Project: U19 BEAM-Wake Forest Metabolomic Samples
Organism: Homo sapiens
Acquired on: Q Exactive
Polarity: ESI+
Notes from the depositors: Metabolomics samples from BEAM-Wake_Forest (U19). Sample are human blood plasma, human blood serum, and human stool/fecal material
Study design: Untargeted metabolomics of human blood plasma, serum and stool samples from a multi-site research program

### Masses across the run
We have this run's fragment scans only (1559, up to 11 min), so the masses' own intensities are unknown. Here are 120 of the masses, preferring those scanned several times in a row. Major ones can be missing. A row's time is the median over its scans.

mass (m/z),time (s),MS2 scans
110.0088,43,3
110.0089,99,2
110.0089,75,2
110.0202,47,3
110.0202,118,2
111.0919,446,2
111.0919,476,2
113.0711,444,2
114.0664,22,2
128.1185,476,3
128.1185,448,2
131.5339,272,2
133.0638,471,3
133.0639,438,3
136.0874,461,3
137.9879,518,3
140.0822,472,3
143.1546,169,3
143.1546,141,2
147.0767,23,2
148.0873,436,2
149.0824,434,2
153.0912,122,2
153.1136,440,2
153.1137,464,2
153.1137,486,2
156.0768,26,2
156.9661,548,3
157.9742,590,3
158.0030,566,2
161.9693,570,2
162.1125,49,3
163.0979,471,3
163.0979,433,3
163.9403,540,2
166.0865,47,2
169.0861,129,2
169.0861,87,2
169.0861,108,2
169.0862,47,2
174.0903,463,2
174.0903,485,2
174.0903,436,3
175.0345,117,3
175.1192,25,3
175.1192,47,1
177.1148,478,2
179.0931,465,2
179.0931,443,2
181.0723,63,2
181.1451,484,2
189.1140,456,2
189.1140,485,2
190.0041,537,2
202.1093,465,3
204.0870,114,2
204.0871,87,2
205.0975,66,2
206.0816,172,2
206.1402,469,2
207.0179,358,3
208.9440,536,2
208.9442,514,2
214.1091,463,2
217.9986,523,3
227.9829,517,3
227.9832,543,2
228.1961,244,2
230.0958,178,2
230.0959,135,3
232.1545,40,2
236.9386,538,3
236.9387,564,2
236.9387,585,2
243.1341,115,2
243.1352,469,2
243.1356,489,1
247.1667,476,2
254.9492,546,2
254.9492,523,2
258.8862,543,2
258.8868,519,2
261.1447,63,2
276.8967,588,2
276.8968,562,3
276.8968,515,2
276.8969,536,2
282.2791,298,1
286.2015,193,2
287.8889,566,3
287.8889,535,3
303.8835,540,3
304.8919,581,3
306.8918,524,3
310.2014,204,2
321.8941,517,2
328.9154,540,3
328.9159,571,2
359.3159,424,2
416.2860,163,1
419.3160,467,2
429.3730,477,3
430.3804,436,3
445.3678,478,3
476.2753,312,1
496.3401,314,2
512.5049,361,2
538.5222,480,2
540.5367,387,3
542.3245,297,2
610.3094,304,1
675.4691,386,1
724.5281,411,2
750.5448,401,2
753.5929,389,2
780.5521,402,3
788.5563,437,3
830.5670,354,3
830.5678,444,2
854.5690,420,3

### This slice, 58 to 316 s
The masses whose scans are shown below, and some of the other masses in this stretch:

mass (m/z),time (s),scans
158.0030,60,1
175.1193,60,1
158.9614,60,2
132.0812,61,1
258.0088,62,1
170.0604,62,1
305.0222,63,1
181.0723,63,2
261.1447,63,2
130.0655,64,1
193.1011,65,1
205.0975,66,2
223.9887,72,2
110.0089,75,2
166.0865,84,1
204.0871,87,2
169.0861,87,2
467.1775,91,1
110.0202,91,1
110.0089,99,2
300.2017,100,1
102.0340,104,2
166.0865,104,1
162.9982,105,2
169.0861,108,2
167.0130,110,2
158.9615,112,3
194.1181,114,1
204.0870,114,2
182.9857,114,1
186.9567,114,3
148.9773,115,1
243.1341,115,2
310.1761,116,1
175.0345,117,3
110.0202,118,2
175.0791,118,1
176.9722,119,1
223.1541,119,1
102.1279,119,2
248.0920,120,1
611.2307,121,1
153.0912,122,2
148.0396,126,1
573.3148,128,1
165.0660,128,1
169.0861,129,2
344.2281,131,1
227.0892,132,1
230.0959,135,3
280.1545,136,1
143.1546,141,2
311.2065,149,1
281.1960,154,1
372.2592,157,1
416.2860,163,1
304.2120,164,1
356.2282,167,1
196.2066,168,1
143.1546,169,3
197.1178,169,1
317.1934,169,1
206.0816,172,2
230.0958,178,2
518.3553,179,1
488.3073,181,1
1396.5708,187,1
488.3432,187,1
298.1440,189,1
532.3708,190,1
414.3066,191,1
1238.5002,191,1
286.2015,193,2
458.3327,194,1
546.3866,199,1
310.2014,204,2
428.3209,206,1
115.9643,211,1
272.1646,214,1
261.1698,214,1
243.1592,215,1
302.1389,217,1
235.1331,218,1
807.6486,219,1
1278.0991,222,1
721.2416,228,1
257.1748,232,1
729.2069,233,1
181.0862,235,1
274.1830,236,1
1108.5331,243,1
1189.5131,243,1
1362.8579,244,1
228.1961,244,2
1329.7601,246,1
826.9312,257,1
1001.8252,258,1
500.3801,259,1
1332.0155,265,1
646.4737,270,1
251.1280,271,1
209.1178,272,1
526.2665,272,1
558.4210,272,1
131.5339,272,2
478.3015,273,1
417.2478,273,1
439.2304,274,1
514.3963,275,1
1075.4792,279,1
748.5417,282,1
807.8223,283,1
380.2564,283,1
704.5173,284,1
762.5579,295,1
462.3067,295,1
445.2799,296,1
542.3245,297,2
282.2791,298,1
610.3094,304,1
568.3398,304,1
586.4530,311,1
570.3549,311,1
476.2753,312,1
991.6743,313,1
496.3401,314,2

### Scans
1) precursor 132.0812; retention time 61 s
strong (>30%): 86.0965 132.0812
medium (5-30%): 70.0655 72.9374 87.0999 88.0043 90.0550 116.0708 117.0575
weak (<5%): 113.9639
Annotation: Best ion formula, uncertain: C9H10N+. Some main peaks are unassigned, so the spectrum may be mixed.

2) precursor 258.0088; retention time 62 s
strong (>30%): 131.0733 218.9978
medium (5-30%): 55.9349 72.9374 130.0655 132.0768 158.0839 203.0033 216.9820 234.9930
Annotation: Reads as iron adduct ion (FeC11H10N2O2+).

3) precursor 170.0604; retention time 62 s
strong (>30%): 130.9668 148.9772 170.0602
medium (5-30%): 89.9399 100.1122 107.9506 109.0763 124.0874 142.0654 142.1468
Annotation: Ion formula C11H8NO+; adduct and structure open. A better scan would help confirm this. Some main peaks are unassigned, so the spectrum may be mixed.

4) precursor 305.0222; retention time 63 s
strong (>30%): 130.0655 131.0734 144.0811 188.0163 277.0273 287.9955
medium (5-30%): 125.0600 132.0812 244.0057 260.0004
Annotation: Reads as iron adduct ion (FeC12H13N2O4+).

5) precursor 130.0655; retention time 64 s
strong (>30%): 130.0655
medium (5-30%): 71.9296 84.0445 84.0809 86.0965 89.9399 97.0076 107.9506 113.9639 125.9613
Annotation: Best ion formula, uncertain: C9H8N+. Another ion of the same compound would help confirm this. Some main peaks are unassigned, so the spectrum may be mixed.

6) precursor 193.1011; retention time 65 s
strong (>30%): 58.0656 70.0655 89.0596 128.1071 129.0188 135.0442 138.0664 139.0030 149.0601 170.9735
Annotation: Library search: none. Formula: undetermined. Small ions: 128.1071 C7H14NO+, 89.0596 C4H9O2+, 70.0655 C4H8N+, 58.0656 C3H8N+. Commonly read as 89.0596 (polyethylene glycol unit), 70.0655 (proline immonium), though other structures fit.

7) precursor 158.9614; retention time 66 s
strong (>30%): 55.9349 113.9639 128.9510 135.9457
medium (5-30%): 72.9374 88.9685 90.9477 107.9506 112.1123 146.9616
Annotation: Reads as salt cluster ion.

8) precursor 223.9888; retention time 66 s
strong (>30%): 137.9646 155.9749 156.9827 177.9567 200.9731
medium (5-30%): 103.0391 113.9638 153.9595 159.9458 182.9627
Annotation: Reads as inorganic or metal-containing ion.

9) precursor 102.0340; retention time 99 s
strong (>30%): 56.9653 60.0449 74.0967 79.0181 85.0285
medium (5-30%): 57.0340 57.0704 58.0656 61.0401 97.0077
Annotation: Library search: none. Formula: undetermined.

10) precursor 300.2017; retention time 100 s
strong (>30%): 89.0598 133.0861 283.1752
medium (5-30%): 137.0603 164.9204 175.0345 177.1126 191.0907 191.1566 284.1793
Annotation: Tentatively Hexaethylene glycol, OCCOCCOCCOCCOCCOCCO (C12H26O7, [M+NH4]+). Likely class: Organooxygen compounds.
Chance of each structure for C12H26O7 [M+NH4]+:
  Hexaethylene glycol, OCCOCCOCCOCCOCCOCCO, p=0.69
  other, p=0.31
Fragment ions:
  m/z 283.1752 C12H27O7+ (NH3 lost)
  m/z 137.0603 C8H9O2+
  m/z 133.0861 C6H13O3+
  m/z 89.0598 C4H9O2+

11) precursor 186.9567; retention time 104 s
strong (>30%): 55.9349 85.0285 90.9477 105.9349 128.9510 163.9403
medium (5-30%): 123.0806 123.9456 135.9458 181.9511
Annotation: Reads as inorganic or metal-containing ion.

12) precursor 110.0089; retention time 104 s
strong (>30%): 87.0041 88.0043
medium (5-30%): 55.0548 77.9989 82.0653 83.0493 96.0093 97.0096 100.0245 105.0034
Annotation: Reads as magnesium adduct ion (MgC3H4NO2+). A better scan would help confirm this.

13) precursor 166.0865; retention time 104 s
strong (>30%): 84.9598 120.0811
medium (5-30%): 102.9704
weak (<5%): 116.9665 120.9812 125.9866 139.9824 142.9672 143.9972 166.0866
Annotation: Ion formula C9H12NO2+; adduct and structure open. Some main peaks are unassigned, so the spectrum may be mixed.

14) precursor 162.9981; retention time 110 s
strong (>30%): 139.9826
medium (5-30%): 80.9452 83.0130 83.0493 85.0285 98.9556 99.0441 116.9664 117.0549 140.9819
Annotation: Reads as inorganic or metal-containing ion. A better scan would help confirm this.

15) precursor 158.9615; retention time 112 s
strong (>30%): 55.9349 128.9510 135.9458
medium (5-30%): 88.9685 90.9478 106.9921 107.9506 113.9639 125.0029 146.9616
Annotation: Reads as salt cluster ion.

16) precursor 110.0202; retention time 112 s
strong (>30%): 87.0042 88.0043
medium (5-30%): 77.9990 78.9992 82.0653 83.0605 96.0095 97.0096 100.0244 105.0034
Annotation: Reads as inorganic or metal-containing ion.

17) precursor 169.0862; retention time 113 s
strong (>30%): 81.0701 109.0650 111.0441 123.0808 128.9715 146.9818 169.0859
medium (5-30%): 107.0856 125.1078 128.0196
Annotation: Likely formula C9H12O3 ([M+H]+, ion C9H13O3+).
Chance of each structure for C9H12O3 [M+H]+:
  3,5-dimethyl-5-(2-oxopropyl)furan-2-one, CC(=O)CC1(C)C=C(C)C(=O)O1, p=0.19
  3-methyl-2-(3-oxobutyl)-2H-furan-5-one, CC(=O)CCC1OC(=O)C=C1C, p=0.08
  CC(=O)CCC1=C(C)COC1=O (in silico), p=0.07
  CC(=O)CC1OC(=O)C(C)=C1C (in silico), p=0.03
  other, p=0.63
Fragment ions:
  m/z 169.0859 C9H13O3+ (precursor)
  m/z 123.0808 C8H11O+ (CH2O2 lost)
  m/z 111.0441 C6H7O2+ (C3H6O lost)
  m/z 109.0650 C7H9O+ (C2H4O2 lost)
  m/z 107.0856 C8H11+ (CH2O3 lost)
  m/z 81.0701 C6H9+ (C3H4O3 lost)

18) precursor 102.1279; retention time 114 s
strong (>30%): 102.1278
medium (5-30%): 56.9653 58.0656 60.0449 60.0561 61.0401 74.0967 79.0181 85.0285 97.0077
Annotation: Likely formula C6H15N ([M+H]+, ion C6H16N+).

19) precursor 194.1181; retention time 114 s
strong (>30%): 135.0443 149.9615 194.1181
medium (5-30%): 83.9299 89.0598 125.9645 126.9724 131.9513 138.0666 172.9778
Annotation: Best ion formula, uncertain: C11H16NO2+. A better scan would help confirm this. Some main peaks are unassigned, so the spectrum may be mixed.

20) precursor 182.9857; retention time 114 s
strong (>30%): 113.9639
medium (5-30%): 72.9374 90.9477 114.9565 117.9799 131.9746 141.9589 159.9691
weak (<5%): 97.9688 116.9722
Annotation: Reads as inorganic or metal-containing ion.

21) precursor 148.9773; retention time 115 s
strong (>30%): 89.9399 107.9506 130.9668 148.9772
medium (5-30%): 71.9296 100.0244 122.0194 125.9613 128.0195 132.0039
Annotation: Reads as inorganic or metal-containing ion.

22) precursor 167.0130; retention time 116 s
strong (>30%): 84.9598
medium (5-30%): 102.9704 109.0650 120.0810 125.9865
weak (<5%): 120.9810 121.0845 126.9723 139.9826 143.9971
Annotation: Reads as inorganic or metal-containing ion.

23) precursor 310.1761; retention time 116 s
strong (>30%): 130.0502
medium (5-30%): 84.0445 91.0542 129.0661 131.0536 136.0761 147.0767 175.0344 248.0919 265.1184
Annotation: Best ion formula, uncertain: C15H24N3O4+. Likely class: Carboxylic acids and derivatives.
Fragment ions:
  m/z 265.1184 C13H17N2O4+ (C2H7N lost)
  m/z 147.0767 C5H11N2O3+
  m/z 136.0761 C8H10NO+
  m/z 130.0502 C5H8NO3+
  m/z 129.0661 C5H9N2O2+
  m/z 91.0542 C7H7+
  m/z 84.0445 C4H6NO+

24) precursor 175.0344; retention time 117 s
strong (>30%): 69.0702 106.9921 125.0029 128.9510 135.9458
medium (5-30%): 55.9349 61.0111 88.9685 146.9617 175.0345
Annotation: Reads as inorganic or metal-containing ion. A better scan would help confirm this.

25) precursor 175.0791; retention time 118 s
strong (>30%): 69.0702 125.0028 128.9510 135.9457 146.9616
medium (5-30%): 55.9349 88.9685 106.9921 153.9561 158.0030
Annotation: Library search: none. Formula: undetermined. Small ions: 69.0702 C5H9+.

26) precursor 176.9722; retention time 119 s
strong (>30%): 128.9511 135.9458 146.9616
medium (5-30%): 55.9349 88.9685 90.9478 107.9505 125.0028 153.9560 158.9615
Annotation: Reads as inorganic or metal-containing ion.

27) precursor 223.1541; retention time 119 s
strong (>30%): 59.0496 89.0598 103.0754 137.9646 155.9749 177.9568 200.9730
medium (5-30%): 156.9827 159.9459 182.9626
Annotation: Likely formula C10H22O5 ([M+H]+, ion C10H23O5+). Some main peaks are unassigned, so the spectrum may be mixed.

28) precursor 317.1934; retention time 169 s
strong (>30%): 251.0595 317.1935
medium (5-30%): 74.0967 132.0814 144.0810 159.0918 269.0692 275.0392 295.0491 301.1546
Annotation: Ion formula C14H30NaO6+; adduct and structure open. Another ion of the same compound would help confirm this. Some main peaks are unassigned, so the spectrum may be mixed.

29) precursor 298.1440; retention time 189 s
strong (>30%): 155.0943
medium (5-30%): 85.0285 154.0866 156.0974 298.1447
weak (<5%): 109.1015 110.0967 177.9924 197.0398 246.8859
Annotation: Best ion formula, uncertain: C18H20NO3+.
Fragment ions:
  m/z 298.1447 C18H20NO3+ (precursor)
  m/z 154.0866 C8H12NO2+
  m/z 110.0967 C7H12N+
  m/z 85.0285 C4H5O2+

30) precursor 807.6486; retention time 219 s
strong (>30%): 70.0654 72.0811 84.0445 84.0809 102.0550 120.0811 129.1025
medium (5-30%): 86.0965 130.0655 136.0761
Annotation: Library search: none. Formula: undetermined. Small ions: 136.0761 C8H10NO+, 130.0655 C9H8N+, 129.1025 C6H13N2O+, 120.0811 C8H10N+, 102.0550 C4H8NO2+, 86.0965 C5H12N+, 84.0809 C5H10N+, 84.0445 C4H6NO+, 72.0811 C4H10N+, 70.0654 C4H8N+. Commonly read as 136.0761 (tyrosine immonium), 130.0655 (indole methylene), 120.0811 (phenylalanine immonium), though other structures fit.

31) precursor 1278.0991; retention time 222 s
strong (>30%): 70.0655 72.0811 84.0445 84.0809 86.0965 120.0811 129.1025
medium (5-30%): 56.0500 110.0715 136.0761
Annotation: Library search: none. Formula: undetermined. Small ions: 136.0761 C8H10NO+, 129.1025 C6H13N2O+, 120.0811 C8H10N+, 110.0715 C5H8N3+, 86.0965 C5H12N+, 84.0809 C5H10N+, 84.0445 C4H6NO+, 72.0811 C4H10N+, 70.0655 C4H8N+, 56.0500 C3H6N+. Commonly read as 136.0761 (tyrosine immonium), 120.0811 (phenylalanine immonium), 110.0715 (histidine immonium), though other structures fit.

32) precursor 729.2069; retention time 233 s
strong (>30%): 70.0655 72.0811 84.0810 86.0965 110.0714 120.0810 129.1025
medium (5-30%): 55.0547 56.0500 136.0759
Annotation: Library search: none. Formula: undetermined. Small ions: 136.0759 C8H10NO+, 129.1025 C6H13N2O+, 120.0810 C8H10N+, 110.0714 C5H8N3+, 86.0965 C5H12N+, 84.0810 C5H10N+, 72.0811 C4H10N+, 70.0655 C4H8N+, 56.0500 C3H6N+, 55.0547 C4H7+. Commonly read as 136.0759 (tyrosine immonium), 120.0810 (phenylalanine immonium), 110.0714 (histidine immonium), though other structures fit.

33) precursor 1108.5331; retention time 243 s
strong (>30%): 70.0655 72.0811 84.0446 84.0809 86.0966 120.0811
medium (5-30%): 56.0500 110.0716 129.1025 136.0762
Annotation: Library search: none. Formula: undetermined. Small ions: 136.0762 C8H10NO+, 129.1025 C6H13N2O+, 120.0811 C8H10N+, 110.0716 C5H8N3+, 86.0966 C5H12N+, 84.0809 C5H10N+, 84.0446 C4H6NO+, 72.0811 C4H10N+, 70.0655 C4H8N+, 56.0500 C3H6N+. Commonly read as 136.0762 (tyrosine immonium), 120.0811 (phenylalanine immonium), 110.0716 (histidine immonium), though other structures fit.

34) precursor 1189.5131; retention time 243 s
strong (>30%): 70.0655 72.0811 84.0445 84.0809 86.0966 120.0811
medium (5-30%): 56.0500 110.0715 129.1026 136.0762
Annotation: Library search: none. Formula: undetermined. Small ions: 136.0762 C8H10NO+, 129.1026 C6H13N2O+, 120.0811 C8H10N+, 110.0715 C5H8N3+, 86.0966 C5H12N+, 84.0809 C5H10N+, 84.0445 C4H6NO+, 72.0811 C4H10N+, 70.0655 C4H8N+, 56.0500 C3H6N+. Commonly read as 136.0762 (tyrosine immonium), 120.0811 (phenylalanine immonium), 110.0715 (histidine immonium), though other structures fit.

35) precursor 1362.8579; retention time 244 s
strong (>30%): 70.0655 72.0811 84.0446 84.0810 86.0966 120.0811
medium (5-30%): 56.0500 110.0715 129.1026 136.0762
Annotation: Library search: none. Formula: undetermined. Small ions: 136.0762 C8H10NO+, 129.1026 C6H13N2O+, 120.0811 C8H10N+, 110.0715 C5H8N3+, 86.0966 C5H12N+, 84.0810 C5H10N+, 84.0446 C4H6NO+, 72.0811 C4H10N+, 70.0655 C4H8N+, 56.0500 C3H6N+. Commonly read as 136.0762 (tyrosine immonium), 120.0811 (phenylalanine immonium), 110.0715 (histidine immonium), though other structures fit.

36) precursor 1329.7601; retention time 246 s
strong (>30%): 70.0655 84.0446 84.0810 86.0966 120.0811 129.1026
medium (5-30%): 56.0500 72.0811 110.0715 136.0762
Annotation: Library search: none. Formula: undetermined. Small ions: 136.0762 C8H10NO+, 129.1026 C6H13N2O+, 120.0811 C8H10N+, 110.0715 C5H8N3+, 86.0966 C5H12N+, 84.0810 C5H10N+, 84.0446 C4H6NO+, 72.0811 C4H10N+, 70.0655 C4H8N+, 56.0500 C3H6N+. Commonly read as 136.0762 (tyrosine immonium), 120.0811 (phenylalanine immonium), 110.0715 (histidine immonium), though other structures fit.

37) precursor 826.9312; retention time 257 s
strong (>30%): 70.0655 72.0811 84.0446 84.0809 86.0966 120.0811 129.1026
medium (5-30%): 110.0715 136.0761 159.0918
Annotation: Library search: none. Formula: undetermined. Small ions: 159.0918 C10H11N2+, 136.0761 C8H10NO+, 129.1026 C6H13N2O+, 120.0811 C8H10N+, 110.0715 C5H8N3+, 86.0966 C5H12N+, 84.0809 C5H10N+, 84.0446 C4H6NO+, 72.0811 C4H10N+, 70.0655 C4H8N+. Commonly read as 159.0918 (tryptophan immonium), 136.0761 (tyrosine immonium), 120.0811 (phenylalanine immonium), though other structures fit.

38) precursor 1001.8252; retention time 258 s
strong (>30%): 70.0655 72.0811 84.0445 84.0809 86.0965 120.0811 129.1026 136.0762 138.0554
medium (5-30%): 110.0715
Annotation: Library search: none. Formula: undetermined. Small ions: 138.0554 C7H8NO2+, 136.0762 C8H10NO+, 129.1026 C6H13N2O+, 120.0811 C8H10N+, 110.0715 C5H8N3+, 86.0965 C5H12N+, 84.0809 C5H10N+, 84.0445 C4H6NO+, 72.0811 C4H10N+, 70.0655 C4H8N+. Commonly read as 136.0762 (tyrosine immonium), 120.0811 (phenylalanine immonium), 110.0715 (histidine immonium), though other structures fit.

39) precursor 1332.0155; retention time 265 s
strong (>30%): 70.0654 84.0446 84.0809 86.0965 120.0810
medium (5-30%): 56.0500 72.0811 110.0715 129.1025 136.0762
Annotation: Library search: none. Formula: undetermined. Small ions: 136.0762 C8H10NO+, 129.1025 C6H13N2O+, 120.0810 C8H10N+, 110.0715 C5H8N3+, 86.0965 C5H12N+, 84.0809 C5H10N+, 84.0446 C4H6NO+, 72.0811 C4H10N+, 70.0654 C4H8N+, 56.0500 C3H6N+. Commonly read as 136.0762 (tyrosine immonium), 120.0810 (phenylalanine immonium), 110.0715 (histidine immonium), though other structures fit.

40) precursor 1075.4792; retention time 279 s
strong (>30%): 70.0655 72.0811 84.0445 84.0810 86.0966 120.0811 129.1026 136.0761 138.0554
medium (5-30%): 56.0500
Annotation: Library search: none. Formula: undetermined. Small ions: 138.0554 C7H8NO2+, 136.0761 C8H10NO+, 129.1026 C6H13N2O+, 120.0811 C8H10N+, 86.0966 C5H12N+, 84.0810 C5H10N+, 84.0445 C4H6NO+, 72.0811 C4H10N+, 70.0655 C4H8N+, 56.0500 C3H6N+. Commonly read as 136.0761 (tyrosine immonium), 120.0811 (phenylalanine immonium), 86.0966 (leucine or isoleucine immonium), though other structures fit.

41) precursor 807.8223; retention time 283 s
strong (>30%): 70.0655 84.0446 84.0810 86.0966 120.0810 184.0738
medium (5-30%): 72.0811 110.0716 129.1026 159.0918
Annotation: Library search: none. Formula: undetermined. Small ions: 159.0918 C10H11N2+, 129.1026 C6H13N2O+, 120.0810 C8H10N+, 110.0716 C5H8N3+, 86.0966 C5H12N+, 84.0810 C5H10N+, 84.0446 C4H6NO+, 72.0811 C4H10N+, 70.0655 C4H8N+. Commonly read as 159.0918 (tryptophan immonium), 120.0810 (phenylalanine immonium), 110.0716 (histidine immonium), though other structures fit.

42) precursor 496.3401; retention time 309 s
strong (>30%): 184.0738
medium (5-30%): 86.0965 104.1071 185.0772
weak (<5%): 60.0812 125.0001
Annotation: Lipid: LPC 16:0 (C24H50NO7P, [M+H]+).
Fragment ions:
  m/z 184.0738 C5H15NO4P+
  m/z 125.0001 C2H6O4P+
  m/z 104.1071 C5H14NO+
  m/z 86.0965 C5H12N+

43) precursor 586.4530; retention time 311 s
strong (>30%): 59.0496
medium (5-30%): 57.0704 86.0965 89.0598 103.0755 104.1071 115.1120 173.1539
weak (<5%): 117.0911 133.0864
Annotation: Ion formula C29H64NO10+; adduct and structure open. Likely class: Organooxygen compounds.
Fragment ions:
  m/z 173.1539 C10H21O2+
  m/z 133.0864 C6H13O3+
  m/z 117.0911 C6H13O2+
  m/z 115.1120 C7H15O+
  m/z 103.0755 C5H11O2+
  m/z 89.0598 C4H9O2+
  m/z 59.0496 C3H7O+
  m/z 57.0704 C4H9+

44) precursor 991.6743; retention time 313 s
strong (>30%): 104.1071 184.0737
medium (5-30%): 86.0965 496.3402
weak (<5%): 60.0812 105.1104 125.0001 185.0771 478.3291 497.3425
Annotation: Comes out with scan 42, and the two masses fit one molecule, C24H50NO7P, as [M+H]+ there and [2M+H]+ here. That would make the ion C48H101N2O14P2+.
Fragment ions:
  m/z 496.3402 C24H51NO7P+
  m/z 478.3291 C24H49NO6P+
  m/z 184.0737 C5H15NO4P+
  m/z 104.1071 C5H14NO+
  m/z 86.0965 C5H12N+
  m/z 60.0812 C3H10N+

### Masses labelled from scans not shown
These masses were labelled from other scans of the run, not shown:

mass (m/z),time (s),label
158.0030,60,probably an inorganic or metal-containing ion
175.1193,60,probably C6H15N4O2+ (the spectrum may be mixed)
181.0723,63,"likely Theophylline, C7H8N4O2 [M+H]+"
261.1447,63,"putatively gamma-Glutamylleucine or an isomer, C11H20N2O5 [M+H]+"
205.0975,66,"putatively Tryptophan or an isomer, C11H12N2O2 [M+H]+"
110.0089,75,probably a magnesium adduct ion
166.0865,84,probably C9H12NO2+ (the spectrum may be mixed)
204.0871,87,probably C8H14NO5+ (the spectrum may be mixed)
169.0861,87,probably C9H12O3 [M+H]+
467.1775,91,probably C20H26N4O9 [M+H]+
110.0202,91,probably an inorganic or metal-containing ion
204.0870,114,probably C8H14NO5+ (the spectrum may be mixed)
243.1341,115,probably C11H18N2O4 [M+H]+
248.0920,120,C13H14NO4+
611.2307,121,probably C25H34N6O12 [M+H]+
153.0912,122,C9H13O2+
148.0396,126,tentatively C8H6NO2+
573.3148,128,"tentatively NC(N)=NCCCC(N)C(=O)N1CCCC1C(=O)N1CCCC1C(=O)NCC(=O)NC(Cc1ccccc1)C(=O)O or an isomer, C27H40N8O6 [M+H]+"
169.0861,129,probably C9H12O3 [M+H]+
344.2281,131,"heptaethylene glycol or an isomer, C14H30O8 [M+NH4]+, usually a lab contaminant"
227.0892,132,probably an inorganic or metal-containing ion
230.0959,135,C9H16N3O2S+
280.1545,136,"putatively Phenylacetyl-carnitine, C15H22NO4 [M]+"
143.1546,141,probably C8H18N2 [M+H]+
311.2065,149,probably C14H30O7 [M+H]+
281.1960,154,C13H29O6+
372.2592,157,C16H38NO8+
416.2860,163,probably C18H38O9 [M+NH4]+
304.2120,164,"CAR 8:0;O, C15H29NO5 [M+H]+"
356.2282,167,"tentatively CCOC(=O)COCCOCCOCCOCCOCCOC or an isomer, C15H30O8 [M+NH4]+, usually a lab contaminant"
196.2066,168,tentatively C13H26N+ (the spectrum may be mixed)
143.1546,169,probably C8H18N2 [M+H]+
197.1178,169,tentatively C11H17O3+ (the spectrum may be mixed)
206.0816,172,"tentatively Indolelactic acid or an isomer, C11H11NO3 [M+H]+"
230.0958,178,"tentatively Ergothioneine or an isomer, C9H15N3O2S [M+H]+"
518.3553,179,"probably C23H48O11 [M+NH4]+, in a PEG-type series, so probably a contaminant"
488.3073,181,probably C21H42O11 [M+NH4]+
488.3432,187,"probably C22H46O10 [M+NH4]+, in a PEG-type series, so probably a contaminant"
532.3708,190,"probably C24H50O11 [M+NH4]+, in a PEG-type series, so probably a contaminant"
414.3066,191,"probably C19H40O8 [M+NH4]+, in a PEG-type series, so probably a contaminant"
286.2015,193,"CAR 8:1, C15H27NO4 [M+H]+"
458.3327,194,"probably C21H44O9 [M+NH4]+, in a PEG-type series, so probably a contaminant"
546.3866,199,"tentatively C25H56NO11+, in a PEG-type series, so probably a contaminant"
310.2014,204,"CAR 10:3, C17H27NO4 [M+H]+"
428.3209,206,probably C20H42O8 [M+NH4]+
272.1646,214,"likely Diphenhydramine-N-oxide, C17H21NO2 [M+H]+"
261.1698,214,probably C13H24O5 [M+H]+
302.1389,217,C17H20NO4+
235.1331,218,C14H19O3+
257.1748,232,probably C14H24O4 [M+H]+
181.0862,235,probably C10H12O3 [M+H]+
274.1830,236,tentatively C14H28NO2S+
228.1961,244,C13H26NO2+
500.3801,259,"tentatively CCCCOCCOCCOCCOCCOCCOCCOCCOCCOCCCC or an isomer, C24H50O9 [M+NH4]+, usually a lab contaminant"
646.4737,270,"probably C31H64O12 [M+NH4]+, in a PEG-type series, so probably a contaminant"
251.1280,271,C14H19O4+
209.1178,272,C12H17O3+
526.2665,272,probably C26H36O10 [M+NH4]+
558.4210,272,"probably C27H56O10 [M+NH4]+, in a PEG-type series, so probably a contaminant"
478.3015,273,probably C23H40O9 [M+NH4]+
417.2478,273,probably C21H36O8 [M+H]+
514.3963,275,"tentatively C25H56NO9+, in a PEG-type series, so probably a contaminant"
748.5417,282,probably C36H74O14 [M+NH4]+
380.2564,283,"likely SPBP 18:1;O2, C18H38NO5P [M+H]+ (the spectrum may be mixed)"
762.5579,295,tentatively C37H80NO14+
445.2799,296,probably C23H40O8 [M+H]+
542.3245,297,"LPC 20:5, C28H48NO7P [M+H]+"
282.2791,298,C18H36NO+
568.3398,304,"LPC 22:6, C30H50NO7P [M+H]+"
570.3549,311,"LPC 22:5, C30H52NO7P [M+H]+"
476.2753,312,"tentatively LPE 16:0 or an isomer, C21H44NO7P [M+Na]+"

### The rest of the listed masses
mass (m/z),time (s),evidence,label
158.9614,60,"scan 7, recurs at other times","probably a salt cluster ion (perhaps background, or a peak's tail)"
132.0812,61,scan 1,tentatively C9H10N+ (the spectrum may be mixed)
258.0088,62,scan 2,probably an iron adduct ion
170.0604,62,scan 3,probably C11H8NO+ (the spectrum may be mixed)
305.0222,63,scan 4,probably an iron adduct ion
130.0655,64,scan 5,tentatively C9H8N+ (the spectrum may be mixed)
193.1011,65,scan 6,unknown
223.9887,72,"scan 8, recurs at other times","probably an inorganic or metal-containing ion (perhaps background, or a peak's tail)"
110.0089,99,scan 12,probably a magnesium adduct ion
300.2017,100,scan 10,"tentatively Hexaethylene glycol, C12H26O7 [M+NH4]+, usually a lab contaminant"
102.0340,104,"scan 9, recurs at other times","unknown (perhaps background, or a peak's tail)"
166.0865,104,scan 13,probably C9H12NO2+ (the spectrum may be mixed)
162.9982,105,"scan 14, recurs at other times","probably an inorganic or metal-containing ion (perhaps background, or a peak's tail)"
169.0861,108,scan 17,probably C9H12O3 [M+H]+
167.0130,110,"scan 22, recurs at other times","probably an inorganic or metal-containing ion (perhaps background, or a peak's tail)"
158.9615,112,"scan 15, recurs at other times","probably a salt cluster ion (perhaps background, or a peak's tail)"
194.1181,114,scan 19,tentatively C11H16NO2+ (the spectrum may be mixed)
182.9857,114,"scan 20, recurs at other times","probably an inorganic or metal-containing ion (perhaps background, or a peak's tail)"
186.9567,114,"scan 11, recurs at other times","probably an inorganic or metal-containing ion (perhaps background, or a peak's tail)"
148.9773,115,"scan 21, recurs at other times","probably an inorganic or metal-containing ion (perhaps background, or a peak's tail)"
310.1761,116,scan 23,tentatively C15H24N3O4+
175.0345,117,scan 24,probably an inorganic or metal-containing ion
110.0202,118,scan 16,probably an inorganic or metal-containing ion
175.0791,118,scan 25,unknown
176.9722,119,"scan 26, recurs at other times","probably an inorganic or metal-containing ion (perhaps background, or a peak's tail)"
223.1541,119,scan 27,probably C10H22O5 [M+H]+ (the spectrum may be mixed)
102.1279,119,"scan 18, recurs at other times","probably C6H15N [M+H]+ (perhaps background, or a peak's tail)"
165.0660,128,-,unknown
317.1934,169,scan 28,probably C14H30NaO6+ (the spectrum may be mixed)
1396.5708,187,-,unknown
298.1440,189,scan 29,tentatively C18H20NO3+
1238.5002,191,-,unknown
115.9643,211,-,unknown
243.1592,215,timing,probably [M+H-H2O]+ of the molecule that gives 261.1698 (C13H24O5)
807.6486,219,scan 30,unknown
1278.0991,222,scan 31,unknown
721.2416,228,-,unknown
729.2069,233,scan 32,unknown
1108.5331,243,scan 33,unknown
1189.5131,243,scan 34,unknown
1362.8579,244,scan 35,unknown
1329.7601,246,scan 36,unknown
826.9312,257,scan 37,unknown
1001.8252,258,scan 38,unknown
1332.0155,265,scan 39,unknown
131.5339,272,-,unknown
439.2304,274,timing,probably [M+Na]+ of the molecule that gives 417.2478 (C21H36O8)
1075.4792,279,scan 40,unknown
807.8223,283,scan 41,unknown
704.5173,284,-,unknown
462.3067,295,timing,probably [M+NH4]+ of the molecule that gives 445.2799 (C23H40O8)
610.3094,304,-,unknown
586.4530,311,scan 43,C29H64NO10+
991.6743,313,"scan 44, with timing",probably [2M+H]+ of the molecule that gives 496.3401 (LPC 16:0)
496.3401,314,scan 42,"LPC 16:0, C24H50NO7P [M+H]+"

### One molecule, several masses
- At 214 s, 2 masses probably come from one molecule, C13H24O5: 261.1698 [M+H]+ and 243.1592 [M+H-H2O]+.
- At 273 s, 2 masses probably come from one molecule, C21H36O8: 417.2478 [M+H]+ and 439.2304 [M+Na]+.
- At 296 s, 2 masses probably come from one molecule, C23H40O8: 445.2799 [M+H]+ and 462.3067 [M+NH4]+.
- At 314 s, 2 masses probably come from one molecule, LPC 16:0 (C24H50NO7P): 496.3401 [M+H]+ and 991.6743 [2M+H]+.